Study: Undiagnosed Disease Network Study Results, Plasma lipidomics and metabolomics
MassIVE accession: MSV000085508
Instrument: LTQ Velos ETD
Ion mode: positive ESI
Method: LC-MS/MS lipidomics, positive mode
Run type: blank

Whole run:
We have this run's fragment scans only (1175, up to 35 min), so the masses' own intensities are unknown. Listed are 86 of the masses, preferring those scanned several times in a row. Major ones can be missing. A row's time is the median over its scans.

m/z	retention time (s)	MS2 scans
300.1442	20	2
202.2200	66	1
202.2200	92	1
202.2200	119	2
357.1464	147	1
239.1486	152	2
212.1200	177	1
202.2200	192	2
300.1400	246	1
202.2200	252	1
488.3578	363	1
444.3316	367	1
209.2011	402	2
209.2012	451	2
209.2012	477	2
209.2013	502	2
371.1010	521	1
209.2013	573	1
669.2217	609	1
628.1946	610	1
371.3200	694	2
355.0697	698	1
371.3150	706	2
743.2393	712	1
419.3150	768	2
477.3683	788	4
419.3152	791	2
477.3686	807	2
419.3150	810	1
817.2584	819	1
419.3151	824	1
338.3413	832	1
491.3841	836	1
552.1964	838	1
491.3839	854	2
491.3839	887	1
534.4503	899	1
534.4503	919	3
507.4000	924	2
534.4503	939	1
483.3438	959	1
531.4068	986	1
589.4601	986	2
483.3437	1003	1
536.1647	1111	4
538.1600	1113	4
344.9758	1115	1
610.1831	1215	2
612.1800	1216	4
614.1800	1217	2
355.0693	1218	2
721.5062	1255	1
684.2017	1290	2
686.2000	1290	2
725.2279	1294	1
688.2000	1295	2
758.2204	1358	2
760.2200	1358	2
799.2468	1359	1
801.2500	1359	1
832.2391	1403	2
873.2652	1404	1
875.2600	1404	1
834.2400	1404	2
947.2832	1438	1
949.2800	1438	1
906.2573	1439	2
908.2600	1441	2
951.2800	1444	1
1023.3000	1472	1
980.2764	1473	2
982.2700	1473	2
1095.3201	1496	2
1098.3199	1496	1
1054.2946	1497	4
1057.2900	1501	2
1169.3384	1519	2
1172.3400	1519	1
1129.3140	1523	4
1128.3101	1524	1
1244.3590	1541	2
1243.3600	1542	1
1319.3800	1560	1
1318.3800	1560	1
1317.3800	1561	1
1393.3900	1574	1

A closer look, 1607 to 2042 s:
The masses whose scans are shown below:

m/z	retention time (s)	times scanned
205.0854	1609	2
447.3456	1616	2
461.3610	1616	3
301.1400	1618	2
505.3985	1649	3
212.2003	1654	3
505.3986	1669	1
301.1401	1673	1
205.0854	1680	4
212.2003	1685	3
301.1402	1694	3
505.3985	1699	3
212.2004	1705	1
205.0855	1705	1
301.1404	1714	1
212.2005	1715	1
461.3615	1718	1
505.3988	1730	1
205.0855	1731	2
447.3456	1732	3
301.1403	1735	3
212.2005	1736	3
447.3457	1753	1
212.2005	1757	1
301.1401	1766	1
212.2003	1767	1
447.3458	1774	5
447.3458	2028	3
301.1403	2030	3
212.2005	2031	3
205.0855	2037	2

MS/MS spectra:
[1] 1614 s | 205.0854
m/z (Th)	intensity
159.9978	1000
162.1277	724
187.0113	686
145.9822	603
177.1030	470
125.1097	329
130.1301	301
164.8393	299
Ion formula probably C12H13O3+. This scan alone may not settle the call.

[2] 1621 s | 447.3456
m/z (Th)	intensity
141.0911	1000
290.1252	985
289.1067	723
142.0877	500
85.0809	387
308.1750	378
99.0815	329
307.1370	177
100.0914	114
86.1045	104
Ion formula probably C28H47O4+. Some main peaks are unassigned, so the spectrum may be mixed.

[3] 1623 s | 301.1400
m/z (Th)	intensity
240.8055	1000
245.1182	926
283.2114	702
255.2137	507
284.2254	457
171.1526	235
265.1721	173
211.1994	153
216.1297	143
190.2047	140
The ion is C16H22NaO4+. Another ion of the same compound would help confirm this.

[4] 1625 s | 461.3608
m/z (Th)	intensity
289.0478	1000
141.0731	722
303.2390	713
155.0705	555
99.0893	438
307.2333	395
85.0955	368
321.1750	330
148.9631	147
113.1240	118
Ion formula probably C29H49O4+. Another ion of the same compound would help confirm this. Some main peaks are unassigned, so the spectrum may be mixed.

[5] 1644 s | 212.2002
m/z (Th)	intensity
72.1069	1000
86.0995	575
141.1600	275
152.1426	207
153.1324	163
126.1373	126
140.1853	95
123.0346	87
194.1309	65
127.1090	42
Ion formula probably C13H26NO+. This scan alone may not settle the call. Some main peaks are unassigned, so the spectrum may be mixed.

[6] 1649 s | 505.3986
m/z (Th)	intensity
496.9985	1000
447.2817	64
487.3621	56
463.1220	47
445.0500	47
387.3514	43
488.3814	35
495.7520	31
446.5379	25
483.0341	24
Ion formula probably C30H53N2O4+. This scan alone may not settle the call. Some main peaks are unassigned, so the spectrum may be mixed.

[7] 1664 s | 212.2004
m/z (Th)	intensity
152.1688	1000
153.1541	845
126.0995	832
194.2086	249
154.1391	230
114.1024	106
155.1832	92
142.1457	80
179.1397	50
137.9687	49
Ion formula probably C13H26NO+. This scan alone may not settle the call. Some main peaks are unassigned, so the spectrum may be mixed.

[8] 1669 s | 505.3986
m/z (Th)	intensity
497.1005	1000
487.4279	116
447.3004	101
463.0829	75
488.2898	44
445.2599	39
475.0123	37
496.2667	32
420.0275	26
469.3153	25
Ion formula probably C30H53N2O4+. This scan alone may not settle the call. Some main peaks are unassigned, so the spectrum may be mixed.

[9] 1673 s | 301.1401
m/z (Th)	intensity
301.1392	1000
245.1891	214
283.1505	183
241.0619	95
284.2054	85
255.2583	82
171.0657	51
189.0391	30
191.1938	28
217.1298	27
Ion formula probably C16H22NaO4+. This scan alone may not settle the call.

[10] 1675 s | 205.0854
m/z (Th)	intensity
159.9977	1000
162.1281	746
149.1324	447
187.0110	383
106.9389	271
The ion is C12H13O3+. This scan alone may not settle the call.

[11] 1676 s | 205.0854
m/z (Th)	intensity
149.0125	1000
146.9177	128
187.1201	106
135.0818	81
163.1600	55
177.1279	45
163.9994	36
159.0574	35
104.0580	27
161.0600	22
The ion is C12H13O3+. This scan alone may not settle the call. Some main peaks are unassigned, so the spectrum may be mixed.

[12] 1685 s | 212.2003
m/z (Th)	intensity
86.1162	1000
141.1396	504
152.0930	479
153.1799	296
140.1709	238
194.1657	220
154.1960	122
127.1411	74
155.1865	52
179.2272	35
Ion formula probably C13H26NO+. Some main peaks are unassigned, so the spectrum may be mixed.

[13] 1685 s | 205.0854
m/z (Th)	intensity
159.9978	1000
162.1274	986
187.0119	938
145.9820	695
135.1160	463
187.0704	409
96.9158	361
Ion formula probably C12H13O3+. This scan alone may not settle the call.

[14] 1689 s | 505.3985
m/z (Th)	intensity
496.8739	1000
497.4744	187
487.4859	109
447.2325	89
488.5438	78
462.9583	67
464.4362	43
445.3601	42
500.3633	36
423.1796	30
Ion formula probably C30H53N2O4+. This scan alone may not settle the call. Some main peaks are unassigned, so the spectrum may be mixed.

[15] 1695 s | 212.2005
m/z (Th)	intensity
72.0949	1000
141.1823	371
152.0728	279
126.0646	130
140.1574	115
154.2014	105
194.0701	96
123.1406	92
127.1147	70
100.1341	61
Ion formula probably C13H26NO+. Some main peaks are unassigned, so the spectrum may be mixed.

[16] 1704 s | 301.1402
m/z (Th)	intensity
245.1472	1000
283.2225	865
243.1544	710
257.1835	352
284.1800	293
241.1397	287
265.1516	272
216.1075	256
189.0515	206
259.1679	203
Ion formula probably C16H22NaO4+. This scan alone may not settle the call.

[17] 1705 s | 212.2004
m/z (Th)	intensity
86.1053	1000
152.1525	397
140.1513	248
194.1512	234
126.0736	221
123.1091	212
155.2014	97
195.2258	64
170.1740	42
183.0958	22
Ion formula probably C13H26NO+. This scan alone may not settle the call. Some main peaks are unassigned, so the spectrum may be mixed.

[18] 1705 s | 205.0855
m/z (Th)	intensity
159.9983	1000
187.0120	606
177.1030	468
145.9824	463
Ion formula probably C12H13O3+. This scan alone may not settle the call.

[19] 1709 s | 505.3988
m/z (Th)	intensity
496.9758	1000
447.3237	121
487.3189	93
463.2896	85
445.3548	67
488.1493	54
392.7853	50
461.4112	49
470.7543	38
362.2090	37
Ion formula probably C30H53N2O4+. This scan alone may not settle the call. Some main peaks are unassigned, so the spectrum may be mixed.

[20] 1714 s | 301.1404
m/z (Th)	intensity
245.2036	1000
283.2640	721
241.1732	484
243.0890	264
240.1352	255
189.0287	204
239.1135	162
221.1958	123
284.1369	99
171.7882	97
Ion formula probably C16H22NaO4+. This scan alone may not settle the call.

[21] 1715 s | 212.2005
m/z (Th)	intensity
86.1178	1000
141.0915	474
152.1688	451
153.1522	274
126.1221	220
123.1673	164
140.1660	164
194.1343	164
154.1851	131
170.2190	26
Ion formula probably C13H26NO+. Some main peaks are unassigned, so the spectrum may be mixed.

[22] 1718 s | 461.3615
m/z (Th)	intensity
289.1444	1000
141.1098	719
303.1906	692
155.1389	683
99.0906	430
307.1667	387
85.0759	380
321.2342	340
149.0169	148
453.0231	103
Unknown.

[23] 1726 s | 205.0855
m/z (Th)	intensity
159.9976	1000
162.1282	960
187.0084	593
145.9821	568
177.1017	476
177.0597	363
The ion is C12H13O3+. This scan alone may not settle the call.

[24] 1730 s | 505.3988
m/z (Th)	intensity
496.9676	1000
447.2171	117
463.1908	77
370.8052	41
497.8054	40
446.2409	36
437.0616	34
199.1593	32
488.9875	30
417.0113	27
Ion formula probably C30H53N2O4+. This scan alone may not settle the call. Some main peaks are unassigned, so the spectrum may be mixed.

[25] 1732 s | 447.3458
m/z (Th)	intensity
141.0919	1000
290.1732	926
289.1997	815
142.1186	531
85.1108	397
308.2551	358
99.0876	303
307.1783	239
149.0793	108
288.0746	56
Ion formula probably C28H47O4+. Some main peaks are unassigned, so the spectrum may be mixed.

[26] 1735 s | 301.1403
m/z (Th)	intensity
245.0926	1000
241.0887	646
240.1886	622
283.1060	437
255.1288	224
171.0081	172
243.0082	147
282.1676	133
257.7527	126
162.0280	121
Ion formula probably C16H22NaO4+. This scan alone may not settle the call.

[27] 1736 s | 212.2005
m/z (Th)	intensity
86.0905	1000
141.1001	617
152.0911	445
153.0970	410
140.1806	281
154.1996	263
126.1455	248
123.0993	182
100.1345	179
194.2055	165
Ion formula probably C13H26NO+. Some main peaks are unassigned, so the spectrum may be mixed.

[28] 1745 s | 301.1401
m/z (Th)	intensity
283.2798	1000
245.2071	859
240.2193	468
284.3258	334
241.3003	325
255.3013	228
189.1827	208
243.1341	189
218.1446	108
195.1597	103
Ion formula probably C16H22NaO4+. This scan alone may not settle the call.

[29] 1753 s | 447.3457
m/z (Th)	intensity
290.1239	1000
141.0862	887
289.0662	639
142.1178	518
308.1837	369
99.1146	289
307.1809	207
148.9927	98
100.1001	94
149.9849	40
Ion formula probably C28H47O4+. This scan alone may not settle the call. Some main peaks are unassigned, so the spectrum may be mixed.

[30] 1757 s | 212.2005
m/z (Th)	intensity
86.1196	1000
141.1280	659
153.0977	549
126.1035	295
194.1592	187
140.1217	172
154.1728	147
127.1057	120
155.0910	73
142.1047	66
Ion formula probably C13H26NO+. Some main peaks are unassigned, so the spectrum may be mixed.

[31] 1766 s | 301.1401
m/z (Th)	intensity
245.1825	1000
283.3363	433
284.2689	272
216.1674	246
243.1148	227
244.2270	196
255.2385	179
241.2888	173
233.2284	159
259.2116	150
Ion formula probably C16H22NaO4+. This scan alone may not settle the call.

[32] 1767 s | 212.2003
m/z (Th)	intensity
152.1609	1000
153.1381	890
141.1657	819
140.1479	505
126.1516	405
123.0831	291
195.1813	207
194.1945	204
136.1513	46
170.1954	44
Ion formula probably C13H26NO+. This scan alone may not settle the call. Some main peaks are unassigned, so the spectrum may be mixed.

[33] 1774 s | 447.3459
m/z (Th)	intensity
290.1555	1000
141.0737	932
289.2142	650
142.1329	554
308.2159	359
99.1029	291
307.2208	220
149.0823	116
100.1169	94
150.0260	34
Ion formula probably C28H47O4+. This scan alone may not settle the call. Some main peaks are unassigned, so the spectrum may be mixed.

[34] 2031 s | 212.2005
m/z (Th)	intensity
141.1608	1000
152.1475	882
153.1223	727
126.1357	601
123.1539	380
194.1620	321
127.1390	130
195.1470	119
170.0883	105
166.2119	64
Ion formula probably C13H26NO+. Some main peaks are unassigned, so the spectrum may be mixed.

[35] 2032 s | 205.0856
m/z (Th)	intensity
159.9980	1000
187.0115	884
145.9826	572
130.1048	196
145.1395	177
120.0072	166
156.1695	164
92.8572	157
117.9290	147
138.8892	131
Ion formula probably C12H13O3+. This scan alone may not settle the call.

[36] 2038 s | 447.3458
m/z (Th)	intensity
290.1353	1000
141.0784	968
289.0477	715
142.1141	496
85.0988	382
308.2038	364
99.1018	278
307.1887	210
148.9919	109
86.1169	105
Ion formula probably C28H47O4+. This scan alone may not settle the call. Some main peaks are unassigned, so the spectrum may be mixed.

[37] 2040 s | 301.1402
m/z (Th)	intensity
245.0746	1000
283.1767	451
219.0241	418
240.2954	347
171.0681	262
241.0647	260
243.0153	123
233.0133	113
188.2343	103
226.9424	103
Ion formula probably C16H22NaO4+. This scan alone may not settle the call.

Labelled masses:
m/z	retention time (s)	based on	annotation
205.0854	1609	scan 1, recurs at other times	tentatively C12H13O3+ (perhaps background, or a peak's tail)
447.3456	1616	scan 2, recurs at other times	tentatively C28H47O4+ (the spectrum may be mixed) (perhaps background, or a peak's tail)
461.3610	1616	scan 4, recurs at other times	tentatively C29H49O4+ (the spectrum may be mixed) (perhaps background, or a peak's tail)
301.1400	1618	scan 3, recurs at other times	probably C16H22NaO4+ (perhaps background, or a peak's tail)
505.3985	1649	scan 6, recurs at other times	tentatively C30H53N2O4+ (the spectrum may be mixed) (perhaps background, or a peak's tail)
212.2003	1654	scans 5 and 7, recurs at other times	tentatively C13H26NO+ (the spectrum may be mixed) (perhaps background, or a peak's tail)
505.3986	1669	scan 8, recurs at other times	tentatively C30H53N2O4+ (the spectrum may be mixed) (perhaps background, or a peak's tail)
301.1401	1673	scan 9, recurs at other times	tentatively C16H22NaO4+ (perhaps background, or a peak's tail)
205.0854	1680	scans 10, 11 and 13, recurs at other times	probably C12H13O3+ (perhaps background, or a peak's tail)
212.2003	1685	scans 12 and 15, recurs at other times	tentatively C13H26NO+ (the spectrum may be mixed) (perhaps background, or a peak's tail)
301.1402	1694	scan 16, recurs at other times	tentatively C16H22NaO4+ (perhaps background, or a peak's tail)
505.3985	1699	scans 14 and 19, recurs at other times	tentatively C30H53N2O4+ (the spectrum may be mixed) (perhaps background, or a peak's tail)
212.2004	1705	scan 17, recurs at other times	tentatively C13H26NO+ (the spectrum may be mixed) (perhaps background, or a peak's tail)
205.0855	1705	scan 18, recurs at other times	tentatively C12H13O3+ (perhaps background, or a peak's tail)
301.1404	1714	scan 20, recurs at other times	tentatively C16H22NaO4+ (perhaps background, or a peak's tail)
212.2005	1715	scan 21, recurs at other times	tentatively C13H26NO+ (the spectrum may be mixed) (perhaps background, or a peak's tail)
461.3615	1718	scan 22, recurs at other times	unassigned (perhaps background, or a peak's tail)
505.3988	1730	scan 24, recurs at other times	tentatively C30H53N2O4+ (the spectrum may be mixed) (perhaps background, or a peak's tail)
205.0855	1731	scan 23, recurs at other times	probably C12H13O3+ (perhaps background, or a peak's tail)
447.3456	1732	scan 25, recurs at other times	tentatively C28H47O4+ (the spectrum may be mixed) (perhaps background, or a peak's tail)
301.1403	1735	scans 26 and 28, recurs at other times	tentatively C16H22NaO4+ (perhaps background, or a peak's tail)
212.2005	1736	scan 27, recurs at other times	tentatively C13H26NO+ (the spectrum may be mixed) (perhaps background, or a peak's tail)
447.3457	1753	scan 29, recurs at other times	tentatively C28H47O4+ (the spectrum may be mixed) (perhaps background, or a peak's tail)
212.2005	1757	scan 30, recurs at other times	tentatively C13H26NO+ (the spectrum may be mixed) (perhaps background, or a peak's tail)
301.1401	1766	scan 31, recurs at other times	tentatively C16H22NaO4+ (perhaps background, or a peak's tail)
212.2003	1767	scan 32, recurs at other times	tentatively C13H26NO+ (the spectrum may be mixed) (perhaps background, or a peak's tail)
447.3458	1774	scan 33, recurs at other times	tentatively C28H47O4+ (the spectrum may be mixed) (perhaps background, or a peak's tail)
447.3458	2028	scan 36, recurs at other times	tentatively C28H47O4+ (the spectrum may be mixed) (perhaps background, or a peak's tail)
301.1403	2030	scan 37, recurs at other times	tentatively C16H22NaO4+ (perhaps background, or a peak's tail)
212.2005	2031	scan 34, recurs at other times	tentatively C13H26NO+ (the spectrum may be mixed) (perhaps background, or a peak's tail)
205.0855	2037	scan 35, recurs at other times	tentatively C12H13O3+ (perhaps background, or a peak's tail)